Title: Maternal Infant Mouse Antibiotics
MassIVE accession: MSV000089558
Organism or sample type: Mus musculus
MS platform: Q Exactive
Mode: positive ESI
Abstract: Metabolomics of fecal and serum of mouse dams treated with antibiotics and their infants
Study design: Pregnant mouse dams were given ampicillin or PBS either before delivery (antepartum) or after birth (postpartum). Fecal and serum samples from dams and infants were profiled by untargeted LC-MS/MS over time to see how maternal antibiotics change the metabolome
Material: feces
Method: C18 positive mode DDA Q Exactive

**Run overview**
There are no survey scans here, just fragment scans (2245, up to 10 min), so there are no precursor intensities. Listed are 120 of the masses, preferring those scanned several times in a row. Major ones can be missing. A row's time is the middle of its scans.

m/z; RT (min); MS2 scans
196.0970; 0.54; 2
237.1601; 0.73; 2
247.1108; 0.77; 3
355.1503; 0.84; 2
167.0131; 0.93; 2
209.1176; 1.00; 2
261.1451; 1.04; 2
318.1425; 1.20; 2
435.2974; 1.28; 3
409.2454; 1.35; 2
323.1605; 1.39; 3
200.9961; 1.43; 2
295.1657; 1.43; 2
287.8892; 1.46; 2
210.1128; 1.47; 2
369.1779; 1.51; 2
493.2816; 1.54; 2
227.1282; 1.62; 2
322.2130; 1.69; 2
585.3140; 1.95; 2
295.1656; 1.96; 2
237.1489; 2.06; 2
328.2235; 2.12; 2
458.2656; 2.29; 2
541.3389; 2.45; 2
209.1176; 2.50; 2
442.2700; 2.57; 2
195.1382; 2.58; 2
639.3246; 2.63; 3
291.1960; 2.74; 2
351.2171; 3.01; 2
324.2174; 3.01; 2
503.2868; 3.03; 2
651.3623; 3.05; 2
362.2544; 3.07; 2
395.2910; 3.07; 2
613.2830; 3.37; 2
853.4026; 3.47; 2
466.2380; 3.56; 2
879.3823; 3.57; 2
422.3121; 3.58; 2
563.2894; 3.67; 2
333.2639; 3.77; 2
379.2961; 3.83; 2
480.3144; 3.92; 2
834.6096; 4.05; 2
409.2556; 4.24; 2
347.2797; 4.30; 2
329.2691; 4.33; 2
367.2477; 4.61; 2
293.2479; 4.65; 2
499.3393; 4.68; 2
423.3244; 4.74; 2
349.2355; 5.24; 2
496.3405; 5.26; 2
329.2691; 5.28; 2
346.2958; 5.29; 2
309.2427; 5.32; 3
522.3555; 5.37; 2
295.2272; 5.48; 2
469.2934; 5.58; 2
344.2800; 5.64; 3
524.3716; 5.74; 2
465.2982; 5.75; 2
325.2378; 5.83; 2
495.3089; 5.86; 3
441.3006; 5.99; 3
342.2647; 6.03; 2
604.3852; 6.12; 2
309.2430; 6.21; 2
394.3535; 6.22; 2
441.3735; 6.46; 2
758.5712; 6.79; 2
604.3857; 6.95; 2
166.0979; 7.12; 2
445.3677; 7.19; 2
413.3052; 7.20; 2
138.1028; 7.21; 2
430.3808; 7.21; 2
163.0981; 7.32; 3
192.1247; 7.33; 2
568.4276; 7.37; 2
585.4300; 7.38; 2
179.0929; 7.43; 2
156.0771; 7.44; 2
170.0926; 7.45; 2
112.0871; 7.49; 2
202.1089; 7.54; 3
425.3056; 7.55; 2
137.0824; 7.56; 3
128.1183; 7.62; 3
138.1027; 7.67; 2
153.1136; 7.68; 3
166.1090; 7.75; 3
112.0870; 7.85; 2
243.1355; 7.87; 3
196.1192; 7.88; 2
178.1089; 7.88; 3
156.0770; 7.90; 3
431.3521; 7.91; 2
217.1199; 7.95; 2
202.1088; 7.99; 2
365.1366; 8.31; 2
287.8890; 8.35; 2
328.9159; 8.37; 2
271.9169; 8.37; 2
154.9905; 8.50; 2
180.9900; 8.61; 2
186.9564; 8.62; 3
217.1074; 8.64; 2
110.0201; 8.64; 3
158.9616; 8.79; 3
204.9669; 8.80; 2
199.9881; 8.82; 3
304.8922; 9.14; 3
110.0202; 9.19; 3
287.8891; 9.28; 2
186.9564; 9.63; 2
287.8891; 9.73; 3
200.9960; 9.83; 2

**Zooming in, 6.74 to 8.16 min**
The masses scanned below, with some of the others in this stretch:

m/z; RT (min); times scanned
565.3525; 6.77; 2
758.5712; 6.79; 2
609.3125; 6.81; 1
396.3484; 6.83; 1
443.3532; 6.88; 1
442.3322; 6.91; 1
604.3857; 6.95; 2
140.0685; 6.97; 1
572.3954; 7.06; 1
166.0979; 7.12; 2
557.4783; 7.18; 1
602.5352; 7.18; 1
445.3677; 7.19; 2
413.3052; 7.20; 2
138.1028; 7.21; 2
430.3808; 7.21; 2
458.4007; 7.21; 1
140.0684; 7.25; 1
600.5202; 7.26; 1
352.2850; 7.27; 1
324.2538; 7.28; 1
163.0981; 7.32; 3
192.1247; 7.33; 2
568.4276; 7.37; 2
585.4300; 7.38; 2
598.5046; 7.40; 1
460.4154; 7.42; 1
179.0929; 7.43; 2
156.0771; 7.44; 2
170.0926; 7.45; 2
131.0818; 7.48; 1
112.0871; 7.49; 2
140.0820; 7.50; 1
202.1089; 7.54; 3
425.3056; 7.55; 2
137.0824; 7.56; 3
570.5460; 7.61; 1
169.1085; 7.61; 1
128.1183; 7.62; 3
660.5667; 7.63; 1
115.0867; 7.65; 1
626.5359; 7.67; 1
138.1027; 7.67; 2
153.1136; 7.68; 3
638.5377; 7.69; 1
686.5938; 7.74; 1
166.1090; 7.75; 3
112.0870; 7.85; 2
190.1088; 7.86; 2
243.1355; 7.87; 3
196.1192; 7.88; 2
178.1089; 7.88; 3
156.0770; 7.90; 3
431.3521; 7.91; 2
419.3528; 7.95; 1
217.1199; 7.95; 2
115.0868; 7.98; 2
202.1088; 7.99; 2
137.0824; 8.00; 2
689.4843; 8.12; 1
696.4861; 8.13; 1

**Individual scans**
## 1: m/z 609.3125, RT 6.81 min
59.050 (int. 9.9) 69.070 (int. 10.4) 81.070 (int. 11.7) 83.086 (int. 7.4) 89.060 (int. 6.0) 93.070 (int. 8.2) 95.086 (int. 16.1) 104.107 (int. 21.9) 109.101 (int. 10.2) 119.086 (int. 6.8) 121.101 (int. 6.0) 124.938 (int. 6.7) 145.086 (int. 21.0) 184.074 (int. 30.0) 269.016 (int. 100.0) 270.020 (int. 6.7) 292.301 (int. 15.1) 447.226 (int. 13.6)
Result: Small ions: 145.086 C7H13O3+, 119.086 C9H11+, 109.101 C8H13+, 104.107 C5H14NO+, 95.086 C7H11+, 93.070 C7H9+, 89.060 C4H9O2+, 83.086 C6H11+, 81.070 C6H9+, 69.070 C5H9+, 59.050 C3H7O+.

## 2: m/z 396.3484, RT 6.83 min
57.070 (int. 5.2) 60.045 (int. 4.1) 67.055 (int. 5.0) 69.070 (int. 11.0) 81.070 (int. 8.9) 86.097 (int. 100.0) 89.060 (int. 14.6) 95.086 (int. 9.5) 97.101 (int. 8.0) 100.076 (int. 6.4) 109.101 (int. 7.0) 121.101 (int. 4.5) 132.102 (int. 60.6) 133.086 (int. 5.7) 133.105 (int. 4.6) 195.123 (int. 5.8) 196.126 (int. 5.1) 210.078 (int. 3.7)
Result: Ion C24H46NO3+, likely [M+H]+ of C24H45NO3; structure open. Estimated probability 0.93. Class: Carboxylic acids and derivatives.
Assigned peaks:
- 57.070 C4H9+
- 60.045 C2H6NO+
- 67.055 C5H7+
- 69.070 C5H9+
- 81.070 C6H9+
- 86.097 C5H12N+
- 95.086 C7H11+
- 97.101 C7H13+
- 100.076 C5H10NO+
- 109.101 C8H13+
- 132.102 C6H14NO2+

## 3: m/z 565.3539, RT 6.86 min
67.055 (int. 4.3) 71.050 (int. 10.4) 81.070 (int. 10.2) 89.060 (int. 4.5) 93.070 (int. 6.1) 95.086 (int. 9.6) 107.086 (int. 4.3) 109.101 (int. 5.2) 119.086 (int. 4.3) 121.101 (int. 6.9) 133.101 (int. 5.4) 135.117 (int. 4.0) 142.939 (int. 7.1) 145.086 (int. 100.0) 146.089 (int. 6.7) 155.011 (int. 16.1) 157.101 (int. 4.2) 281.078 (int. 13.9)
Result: Small ions: 145.086 C7H13O3+, 133.101 C10H13+, 109.101 C8H13+, 95.086 C7H11+, 93.070 C7H9+, 81.070 C6H9+, 71.050 C4H7O+.

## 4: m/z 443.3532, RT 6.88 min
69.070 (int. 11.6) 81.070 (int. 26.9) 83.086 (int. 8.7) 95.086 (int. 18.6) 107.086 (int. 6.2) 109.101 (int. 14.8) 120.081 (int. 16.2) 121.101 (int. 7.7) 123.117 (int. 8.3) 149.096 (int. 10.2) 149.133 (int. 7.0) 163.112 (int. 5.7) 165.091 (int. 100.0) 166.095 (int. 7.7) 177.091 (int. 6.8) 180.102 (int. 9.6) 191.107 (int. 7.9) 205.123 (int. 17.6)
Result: Tentative formulas, best first: C29H47O3+ 0.44. Small ions: 165.091 C10H13O2+, 163.112 C11H15O+, 149.133 C11H17+, 149.096 C10H13O+, 123.117 C9H15+, 120.081 C8H10N+, 109.101 C8H13+, 107.086 C8H11+, 95.086 C7H11+, 83.086 C6H11+, 81.070 C6H9+, 69.070 C5H9+.

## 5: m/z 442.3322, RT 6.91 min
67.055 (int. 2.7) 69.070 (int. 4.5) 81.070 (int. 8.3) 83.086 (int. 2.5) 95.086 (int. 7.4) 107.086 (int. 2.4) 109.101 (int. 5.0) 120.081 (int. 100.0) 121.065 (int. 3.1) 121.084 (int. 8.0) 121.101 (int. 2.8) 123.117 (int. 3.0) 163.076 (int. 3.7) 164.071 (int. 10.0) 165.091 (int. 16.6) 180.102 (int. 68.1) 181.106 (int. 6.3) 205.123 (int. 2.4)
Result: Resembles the [M+H]+ spectrum of FA 18:2 amide of phenylalanine (m/z 428.3159); the precursor differs by +CH2. (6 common, 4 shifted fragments) Likely C28H43NO3, observed as [M+H]+. Most simply one more CH2 (methylated form or homolog), position undetermined. The link is tentative.
Assigned peaks:
- 81.070 C6H9+
- 95.086 C7H11+
- 107.086 C8H11+
- 109.101 C8H13+
- 120.081 C8H10N+
- 121.065 C8H9O+
- 123.117 C9H15+
- 163.076 C10H11O2+
- 180.102 C10H14NO2+

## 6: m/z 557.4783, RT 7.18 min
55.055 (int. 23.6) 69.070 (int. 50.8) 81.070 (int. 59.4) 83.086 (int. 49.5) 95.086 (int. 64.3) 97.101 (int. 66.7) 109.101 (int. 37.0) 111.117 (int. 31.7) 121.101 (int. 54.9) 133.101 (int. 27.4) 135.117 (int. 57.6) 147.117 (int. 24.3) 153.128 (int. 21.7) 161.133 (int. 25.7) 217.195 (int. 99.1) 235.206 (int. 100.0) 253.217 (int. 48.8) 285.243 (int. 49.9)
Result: Level 4: C33H64O6 | [M+H]+.
Assigned peaks:
- 55.055 C4H7+
- 69.070 C5H9+
- 81.070 C6H9+
- 83.086 C6H11+
- 95.086 C7H11+
- 97.101 C7H13+
- 109.101 C8H13+
- 111.117 C8H15+
- 133.101 C10H13+
- 135.117 C10H15+
- 147.117 C11H15+
- 153.128 C10H17O+
- 161.133 C12H17+
- 217.195 C16H25+
- 235.206 C16H27O+
- 253.217 C16H29O2+
- 285.243 C17H33O3+

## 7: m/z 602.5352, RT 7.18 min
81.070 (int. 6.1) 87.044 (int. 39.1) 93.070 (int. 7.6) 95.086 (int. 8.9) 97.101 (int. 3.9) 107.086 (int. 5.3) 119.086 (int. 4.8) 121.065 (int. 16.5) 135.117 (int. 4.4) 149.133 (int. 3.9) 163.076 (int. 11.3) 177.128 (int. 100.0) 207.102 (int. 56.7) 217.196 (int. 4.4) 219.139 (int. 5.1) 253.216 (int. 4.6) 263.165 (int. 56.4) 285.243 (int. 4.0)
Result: Tentative formulas, best first: C35H72NO6+ 0.73. If right, neutral C35H68O6, [M+NH4]+. Assuming C35H72NO6+: assigned product ions: 285.243 C17H33O3+, 263.165 C16H23O3+, 253.216 C16H29O2+, 219.139 C14H19O2+, 217.196 C16H25+, 207.102 C12H15O3+, 177.128 C12H17O+, 163.076 C10H11O2+, 135.117 C10H15+, 121.065 C8H9O+, 119.086 C9H11+, 107.086 C8H11+, 95.086 C7H11+, 93.070 C7H9+, 87.044 C4H7O2+, 81.070 C6H9+.

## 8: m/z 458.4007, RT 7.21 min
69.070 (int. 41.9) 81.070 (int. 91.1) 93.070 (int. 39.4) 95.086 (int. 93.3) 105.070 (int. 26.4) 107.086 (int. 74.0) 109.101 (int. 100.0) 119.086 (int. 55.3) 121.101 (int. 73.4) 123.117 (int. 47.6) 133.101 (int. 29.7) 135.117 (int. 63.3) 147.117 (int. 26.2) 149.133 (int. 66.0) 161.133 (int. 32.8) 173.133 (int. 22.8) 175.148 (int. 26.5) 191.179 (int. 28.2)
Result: The ion is C30H52NO2+. Estimated probability 1.00. Class: Prenol lipids.
Assigned peaks:
- 69.070 C5H9+
- 81.070 C6H9+
- 93.070 C7H9+
- 95.086 C7H11+
- 105.070 C8H9+
- 107.086 C8H11+
- 109.101 C8H13+
- 119.086 C9H11+
- 123.117 C9H15+
- 133.101 C10H13+
- 135.117 C10H15+
- 147.117 C11H15+
- 149.133 C11H17+
- 161.133 C12H17+
- 173.133 C13H17+
- 175.148 C13H19+
- 191.179 C14H23+

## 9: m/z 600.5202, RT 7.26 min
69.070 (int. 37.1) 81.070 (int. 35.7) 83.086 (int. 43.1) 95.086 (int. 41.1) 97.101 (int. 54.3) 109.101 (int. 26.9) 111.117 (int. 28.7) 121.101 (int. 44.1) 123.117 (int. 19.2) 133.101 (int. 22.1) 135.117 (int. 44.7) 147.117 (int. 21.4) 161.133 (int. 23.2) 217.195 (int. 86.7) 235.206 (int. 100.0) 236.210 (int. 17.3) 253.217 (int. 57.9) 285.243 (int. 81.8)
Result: Ion C35H70NO6+, likely [M+NH4]+ of C35H66O6; structure open. Estimated probability 0.84.
Assigned peaks:
- 69.070 C5H9+
- 81.070 C6H9+
- 83.086 C6H11+
- 95.086 C7H11+
- 97.101 C7H13+
- 109.101 C8H13+
- 111.117 C8H15+
- 123.117 C9H15+
- 133.101 C10H13+
- 135.117 C10H15+
- 147.117 C11H15+
- 161.133 C12H17+
- 217.195 C16H25+
- 235.206 C16H27O+
- 253.217 C16H29O2+
- 285.243 C17H33O3+

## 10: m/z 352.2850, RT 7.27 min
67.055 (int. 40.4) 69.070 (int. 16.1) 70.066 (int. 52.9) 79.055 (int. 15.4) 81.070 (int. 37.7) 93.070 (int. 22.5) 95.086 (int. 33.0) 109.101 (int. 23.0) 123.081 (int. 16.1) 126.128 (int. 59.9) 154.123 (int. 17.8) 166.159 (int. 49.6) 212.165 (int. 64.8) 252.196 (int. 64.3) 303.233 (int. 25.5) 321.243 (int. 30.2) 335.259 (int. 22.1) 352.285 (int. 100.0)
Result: The ion is C21H38NO3+. Estimated probability 0.98.
Assigned peaks:
- 67.055 C5H7+
- 69.070 C5H9+
- 70.066 C4H8N+
- 79.055 C6H7+
- 81.070 C6H9+
- 93.070 C7H9+
- 95.086 C7H11+
- 109.101 C8H13+
- 123.081 C8H11O+
- 126.128 C8H16N+
- 154.123 C9H16NO+ loss of C12H22O2
- 166.159 C11H20N+ loss of C10H18O3
- 212.165 C12H22NO2+ loss of C9H16O
- 252.196 C15H26NO2+ loss of C6H12O
- 303.233 C20H31O2+
- 321.243 C20H33O3+ loss of CH5N
- 335.259 C21H35O3+ loss of NH3
- 352.285 precursor

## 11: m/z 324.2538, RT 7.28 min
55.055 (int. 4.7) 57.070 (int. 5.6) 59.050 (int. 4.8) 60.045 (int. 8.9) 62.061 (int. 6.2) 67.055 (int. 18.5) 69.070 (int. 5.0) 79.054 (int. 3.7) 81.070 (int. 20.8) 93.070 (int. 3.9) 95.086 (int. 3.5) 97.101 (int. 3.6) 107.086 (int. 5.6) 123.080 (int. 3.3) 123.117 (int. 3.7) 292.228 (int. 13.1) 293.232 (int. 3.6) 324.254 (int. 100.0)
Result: The ion is C19H34NO3+. Estimated probability 0.99.
Assigned peaks:
- 55.055 C4H7+
- 57.070 C4H9+
- 59.050 C3H7O+
- 60.045 C2H6NO+
- 62.061 C2H8NO+
- 67.055 C5H7+
- 69.070 C5H9+
- 79.054 C6H7+
- 81.070 C6H9+
- 93.070 C7H9+
- 95.086 C7H11+
- 97.101 C7H13+
- 107.086 C8H11+
- 123.080 C8H11O+
- 123.117 C9H15+
- 292.228 C18H30NO2+ loss of CH4O
- 324.254 precursor

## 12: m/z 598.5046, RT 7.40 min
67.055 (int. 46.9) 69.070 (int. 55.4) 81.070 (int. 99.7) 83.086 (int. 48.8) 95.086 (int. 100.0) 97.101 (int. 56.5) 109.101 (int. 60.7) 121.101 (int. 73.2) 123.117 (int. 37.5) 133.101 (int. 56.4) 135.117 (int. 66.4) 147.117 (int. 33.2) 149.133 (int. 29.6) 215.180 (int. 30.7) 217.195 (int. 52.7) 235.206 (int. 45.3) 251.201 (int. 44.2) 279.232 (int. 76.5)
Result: Ion C35H68NO6+, likely [M+NH4]+ of C35H64O6; structure open. Estimated probability 0.89.
Assigned peaks:
- 67.055 C5H7+
- 69.070 C5H9+
- 81.070 C6H9+
- 83.086 C6H11+
- 95.086 C7H11+
- 97.101 C7H13+
- 109.101 C8H13+
- 123.117 C9H15+
- 133.101 C10H13+
- 135.117 C10H15+
- 147.117 C11H15+
- 149.133 C11H17+
- 215.180 C16H23+
- 217.195 C16H25+
- 235.206 C16H27O+
- 251.201 C16H27O2+
- 279.232 C18H31O2+

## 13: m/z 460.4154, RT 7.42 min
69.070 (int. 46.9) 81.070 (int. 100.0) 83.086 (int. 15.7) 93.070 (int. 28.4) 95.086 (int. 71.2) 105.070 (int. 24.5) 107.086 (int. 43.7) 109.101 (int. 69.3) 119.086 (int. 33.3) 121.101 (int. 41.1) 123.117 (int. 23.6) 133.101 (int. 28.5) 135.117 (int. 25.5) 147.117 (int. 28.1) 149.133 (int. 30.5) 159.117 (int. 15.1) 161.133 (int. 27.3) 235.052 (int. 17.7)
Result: Ion C30H54NO2+, likely [M+NH4]+ of C30H50O2; structure open. Estimated probability 0.94. Class: Prenol lipids.
Candidates for C30H50O2 [M+NH4]+, with the chance of each:
- diepoxysqualene, CC(=CCCC=C(C)CCC=C(C)CCC1OC1(C)C)CCC=C(C)CCC1OC1(C)C 20%
- CC(=CCCC=C(C)CCC1OC1(C)C)CCC=C(C)CCC=C(C)CCC1OC1(C)C 3%
- something else 77%
Assigned peaks:
- 69.070 C5H9+
- 81.070 C6H9+
- 83.086 C6H11+
- 93.070 C7H9+
- 95.086 C7H11+
- 105.070 C8H9+
- 107.086 C8H11+
- 109.101 C8H13+
- 119.086 C9H11+
- 123.117 C9H15+
- 133.101 C10H13+
- 135.117 C10H15+
- 147.117 C11H15+
- 149.133 C11H17+
- 159.117 C12H15+
- 161.133 C12H17+

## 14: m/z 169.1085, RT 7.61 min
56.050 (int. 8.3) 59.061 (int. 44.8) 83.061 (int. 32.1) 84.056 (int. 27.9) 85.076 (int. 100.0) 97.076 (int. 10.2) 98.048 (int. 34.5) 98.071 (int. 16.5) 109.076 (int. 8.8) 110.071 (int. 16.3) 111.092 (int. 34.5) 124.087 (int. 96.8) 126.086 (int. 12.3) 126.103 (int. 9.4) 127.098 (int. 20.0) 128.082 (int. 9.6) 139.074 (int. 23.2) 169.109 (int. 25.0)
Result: The ion is C7H13N4O+. Estimated probability 0.96.
Assigned peaks:
- 56.050 C3H6N+ loss of C4H7N3O
- 59.061 C2H7N2+ loss of C5H6N2O
- 83.061 C4H7N2+ loss of C3H6N2O
- 84.056 C3H6N3+ loss of C4H7NO
- 85.076 C4H9N2+ loss of C3H4N2O
- 97.076 C5H9N2+ loss of C2H4N2O
- 98.071 C4H8N3+ loss of C3H5NO
- 109.076 C6H9N2+ loss of CH4N2O
- 110.071 C5H8N3+ loss of C2H5NO
- 111.092 C6H11N2+ loss of CH2N2O
- 124.087 C6H10N3+ loss of CH3NO
- 126.103 C6H12N3+ loss of HNCO
- 127.098 C5H11N4+ loss of C2H2O
- 128.082 C5H10N3O+ loss of C2H3N
- 139.074 C6H9N3O+•
- 169.109 precursor

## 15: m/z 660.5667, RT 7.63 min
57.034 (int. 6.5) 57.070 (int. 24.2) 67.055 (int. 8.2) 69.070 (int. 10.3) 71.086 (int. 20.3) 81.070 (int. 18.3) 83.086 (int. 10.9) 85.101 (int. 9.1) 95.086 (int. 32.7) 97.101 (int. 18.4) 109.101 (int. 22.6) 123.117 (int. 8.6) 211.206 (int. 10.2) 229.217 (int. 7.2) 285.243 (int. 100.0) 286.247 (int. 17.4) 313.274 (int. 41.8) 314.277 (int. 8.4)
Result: Small ions: 123.117 C9H15+, 109.101 C8H13+, 97.101 C7H13+, 95.086 C7H11+, 85.101 C6H13+, 83.086 C6H11+, 81.070 C6H9+, 71.086 C5H11+, 69.070 C5H9+, 67.055 C5H7+, 57.070 C4H9+, 57.034 C3H5O+.

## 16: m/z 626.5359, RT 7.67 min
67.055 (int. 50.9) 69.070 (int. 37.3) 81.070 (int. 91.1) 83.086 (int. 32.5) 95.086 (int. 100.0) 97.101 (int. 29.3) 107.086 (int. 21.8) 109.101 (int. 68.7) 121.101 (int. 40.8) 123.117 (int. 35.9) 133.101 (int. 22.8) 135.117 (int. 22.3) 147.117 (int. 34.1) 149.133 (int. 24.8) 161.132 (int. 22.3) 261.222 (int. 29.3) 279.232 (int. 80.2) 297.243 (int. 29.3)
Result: Ion C37H72NO6+, likely [M+NH4]+ of C37H68O6; structure open. Estimated probability 0.97.
Candidates for C37H68O6 [M+NH4]+, with the chance of each:
- CCCCCCC(O)CC=CCCCCCCCC(=O)OCOC(=O)CCCCCCCC=CCC(O)CCCCCC 9%
- CCCCCC=CCC(O)CCCCCCCCC(=O)OCOC(=O)CCCCCCCCC(O)CC=CCCCCC 5%
- something else 86%
Assigned peaks:
- 67.055 C5H7+
- 69.070 C5H9+
- 81.070 C6H9+
- 83.086 C6H11+
- 95.086 C7H11+
- 97.101 C7H13+
- 107.086 C8H11+
- 109.101 C8H13+
- 123.117 C9H15+
- 133.101 C10H13+
- 135.117 C10H15+
- 147.117 C11H15+
- 149.133 C11H17+
- 161.132 C12H17+
- 261.222 C18H29O+
- 279.232 C18H31O2+
- 297.243 C18H33O3+

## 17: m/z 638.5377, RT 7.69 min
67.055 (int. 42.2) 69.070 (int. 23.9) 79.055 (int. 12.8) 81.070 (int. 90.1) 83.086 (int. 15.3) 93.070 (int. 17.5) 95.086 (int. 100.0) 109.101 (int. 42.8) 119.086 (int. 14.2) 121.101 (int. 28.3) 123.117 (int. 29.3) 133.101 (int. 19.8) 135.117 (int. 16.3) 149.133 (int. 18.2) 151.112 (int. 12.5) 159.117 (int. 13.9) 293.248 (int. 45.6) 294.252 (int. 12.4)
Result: Ion C38H72NO6+, likely [M+NH4]+ of C38H68O6; structure open. Estimated probability 0.93.
Assigned peaks:
- 67.055 C5H7+
- 69.070 C5H9+
- 79.055 C6H7+
- 81.070 C6H9+
- 83.086 C6H11+
- 93.070 C7H9+
- 95.086 C7H11+
- 109.101 C8H13+
- 119.086 C9H11+
- 123.117 C9H15+
- 133.101 C10H13+
- 135.117 C10H15+
- 149.133 C11H17+
- 151.112 C10H15O+
- 159.117 C12H15+
- 293.248 C19H33O2+

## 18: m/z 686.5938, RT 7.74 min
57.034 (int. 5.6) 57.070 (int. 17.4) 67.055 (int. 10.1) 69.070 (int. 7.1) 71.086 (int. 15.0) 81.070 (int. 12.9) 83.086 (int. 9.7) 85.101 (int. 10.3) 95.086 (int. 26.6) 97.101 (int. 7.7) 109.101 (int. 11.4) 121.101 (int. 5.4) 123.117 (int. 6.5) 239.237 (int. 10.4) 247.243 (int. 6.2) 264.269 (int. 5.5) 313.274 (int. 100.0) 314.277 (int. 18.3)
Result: Tentative composition C40H80NO7+. Estimated probability 0.85.
Assigned peaks:
- 57.034 C3H5O+
- 57.070 C4H9+
- 67.055 C5H7+
- 69.070 C5H9+
- 71.086 C5H11+
- 81.070 C6H9+
- 83.086 C6H11+
- 85.101 C6H13+
- 95.086 C7H11+
- 97.101 C7H13+
- 109.101 C8H13+
- 123.117 C9H15+
- 239.237 C16H31O+
- 247.243 C18H31+
- 264.269 C18H34N+
- 313.274 C19H37O3+

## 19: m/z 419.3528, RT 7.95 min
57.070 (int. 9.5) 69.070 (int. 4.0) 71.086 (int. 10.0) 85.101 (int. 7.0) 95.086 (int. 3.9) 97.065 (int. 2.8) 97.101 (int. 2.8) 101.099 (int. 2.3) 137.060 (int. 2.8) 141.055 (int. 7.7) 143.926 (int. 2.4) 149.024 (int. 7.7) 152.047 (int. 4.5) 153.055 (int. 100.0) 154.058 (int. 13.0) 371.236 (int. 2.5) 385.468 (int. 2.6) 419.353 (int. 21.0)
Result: Ion C27H47O3+, likely [M+H]+ of C27H46O3; structure open. Estimated probability 0.86.
Candidates for C27H46O3 [M+H]+, with the chance of each:
- CCCCCCCCCCCCCCCCCCCCC1=CC(=O)C=C(OC)C1=O (in silico) 8%
- COc1c(O)cc(O)cc1CCC(C)CCCC(C)CCCC(C)CCC=C(C)C 4%
- something else 88%
Assigned peaks:
- 57.070 C4H9+
- 71.086 C5H11+
- 85.101 C6H13+
- 141.055 C7H9O3+
- 153.055 C8H9O3+
- 419.353 precursor

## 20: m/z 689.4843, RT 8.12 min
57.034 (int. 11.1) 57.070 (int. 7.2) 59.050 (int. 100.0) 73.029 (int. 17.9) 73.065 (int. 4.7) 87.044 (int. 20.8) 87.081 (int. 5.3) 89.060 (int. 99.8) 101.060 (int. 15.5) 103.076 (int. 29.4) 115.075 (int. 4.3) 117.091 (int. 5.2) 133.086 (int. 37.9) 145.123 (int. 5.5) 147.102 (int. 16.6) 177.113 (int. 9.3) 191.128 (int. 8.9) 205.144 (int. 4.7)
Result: Tentative formulas, best first: C37H69O11+ 0.77. If right, neutral C37H68O11, [M+H]+. Assuming C37H69O11+: assigned product ions: 205.144 C10H21O4+, 191.128 C9H19O4+, 147.102 C7H15O3+, 145.123 C8H17O2+, 117.091 C6H13O2+, 115.075 C6H11O2+, 103.076 C5H11O2+, 101.060 C5H9O2+, 87.081 C5H11O+, 87.044 C4H7O2+, 73.065 C4H9O+, 73.029 C3H5O2+, 59.050 C3H7O+, 57.070 C4H9+, 57.034 C3H5O+.

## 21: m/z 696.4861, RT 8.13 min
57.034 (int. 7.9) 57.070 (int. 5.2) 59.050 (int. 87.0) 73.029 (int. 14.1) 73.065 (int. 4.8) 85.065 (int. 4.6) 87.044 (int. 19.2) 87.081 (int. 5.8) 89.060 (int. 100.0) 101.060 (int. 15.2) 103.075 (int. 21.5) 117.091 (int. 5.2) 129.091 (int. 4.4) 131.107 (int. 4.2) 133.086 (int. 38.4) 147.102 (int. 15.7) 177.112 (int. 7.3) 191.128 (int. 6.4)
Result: Small ions: 147.102 C7H15O3+, 133.086 C6H13O3+, 117.091 C6H13O2+, 103.075 C5H11O2+, 101.060 C5H9O2+, 89.060 C4H9O2+, 87.081 C5H11O+, 87.044 C4H7O2+, 73.029 C3H5O2+, 59.050 C3H7O+, 57.070 C4H9+, 57.034 C3H5O+.

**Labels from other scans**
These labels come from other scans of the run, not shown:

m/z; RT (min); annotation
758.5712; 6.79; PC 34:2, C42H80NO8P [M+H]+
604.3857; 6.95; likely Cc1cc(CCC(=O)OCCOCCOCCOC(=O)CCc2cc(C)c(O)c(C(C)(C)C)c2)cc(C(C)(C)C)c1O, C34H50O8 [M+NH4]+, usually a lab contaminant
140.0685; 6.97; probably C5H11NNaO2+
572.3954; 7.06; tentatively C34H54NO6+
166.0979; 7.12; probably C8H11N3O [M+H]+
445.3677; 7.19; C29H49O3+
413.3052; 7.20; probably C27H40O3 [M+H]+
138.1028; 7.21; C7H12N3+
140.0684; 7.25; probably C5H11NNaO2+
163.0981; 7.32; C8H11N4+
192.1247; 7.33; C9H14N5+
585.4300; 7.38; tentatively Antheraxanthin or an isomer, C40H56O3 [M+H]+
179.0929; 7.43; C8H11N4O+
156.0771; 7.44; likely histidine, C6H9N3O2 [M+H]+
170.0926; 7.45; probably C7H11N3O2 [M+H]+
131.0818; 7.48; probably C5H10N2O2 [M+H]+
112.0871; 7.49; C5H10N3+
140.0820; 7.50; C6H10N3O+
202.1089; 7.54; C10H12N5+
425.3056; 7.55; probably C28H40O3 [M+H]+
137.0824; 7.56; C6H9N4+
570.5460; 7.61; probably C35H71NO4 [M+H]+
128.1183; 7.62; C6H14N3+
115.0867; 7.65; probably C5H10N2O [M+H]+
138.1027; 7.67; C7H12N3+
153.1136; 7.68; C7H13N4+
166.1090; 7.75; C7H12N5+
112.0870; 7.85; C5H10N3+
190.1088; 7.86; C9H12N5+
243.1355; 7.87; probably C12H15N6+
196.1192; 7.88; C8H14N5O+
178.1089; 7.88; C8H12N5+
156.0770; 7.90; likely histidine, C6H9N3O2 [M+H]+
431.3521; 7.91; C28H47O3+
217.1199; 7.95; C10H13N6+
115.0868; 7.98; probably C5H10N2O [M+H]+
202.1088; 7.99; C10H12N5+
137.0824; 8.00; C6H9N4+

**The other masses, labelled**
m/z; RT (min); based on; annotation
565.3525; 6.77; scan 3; no label
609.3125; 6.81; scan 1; no label
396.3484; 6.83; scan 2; probably C24H45NO3 [M+H]+
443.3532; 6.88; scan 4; no label
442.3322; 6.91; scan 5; probably C28H43NO3 [M+H]+
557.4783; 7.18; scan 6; probably C33H64O6 [M+H]+
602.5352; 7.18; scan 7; no label
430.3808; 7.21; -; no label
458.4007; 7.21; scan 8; C30H52NO2+
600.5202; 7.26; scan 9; probably C35H66O6 [M+NH4]+
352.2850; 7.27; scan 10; C21H38NO3+
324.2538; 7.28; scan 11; C19H34NO3+
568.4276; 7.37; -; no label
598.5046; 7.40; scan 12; probably C35H64O6 [M+NH4]+
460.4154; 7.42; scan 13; probably C30H50O2 [M+NH4]+
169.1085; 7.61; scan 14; C7H13N4O+
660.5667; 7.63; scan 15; no label
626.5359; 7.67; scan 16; probably C37H68O6 [M+NH4]+
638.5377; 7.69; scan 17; probably C38H68O6 [M+NH4]+
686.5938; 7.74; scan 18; tentatively C40H80NO7+
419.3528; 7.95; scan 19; probably C27H46O3 [M+H]+
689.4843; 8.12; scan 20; no label
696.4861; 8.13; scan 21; no label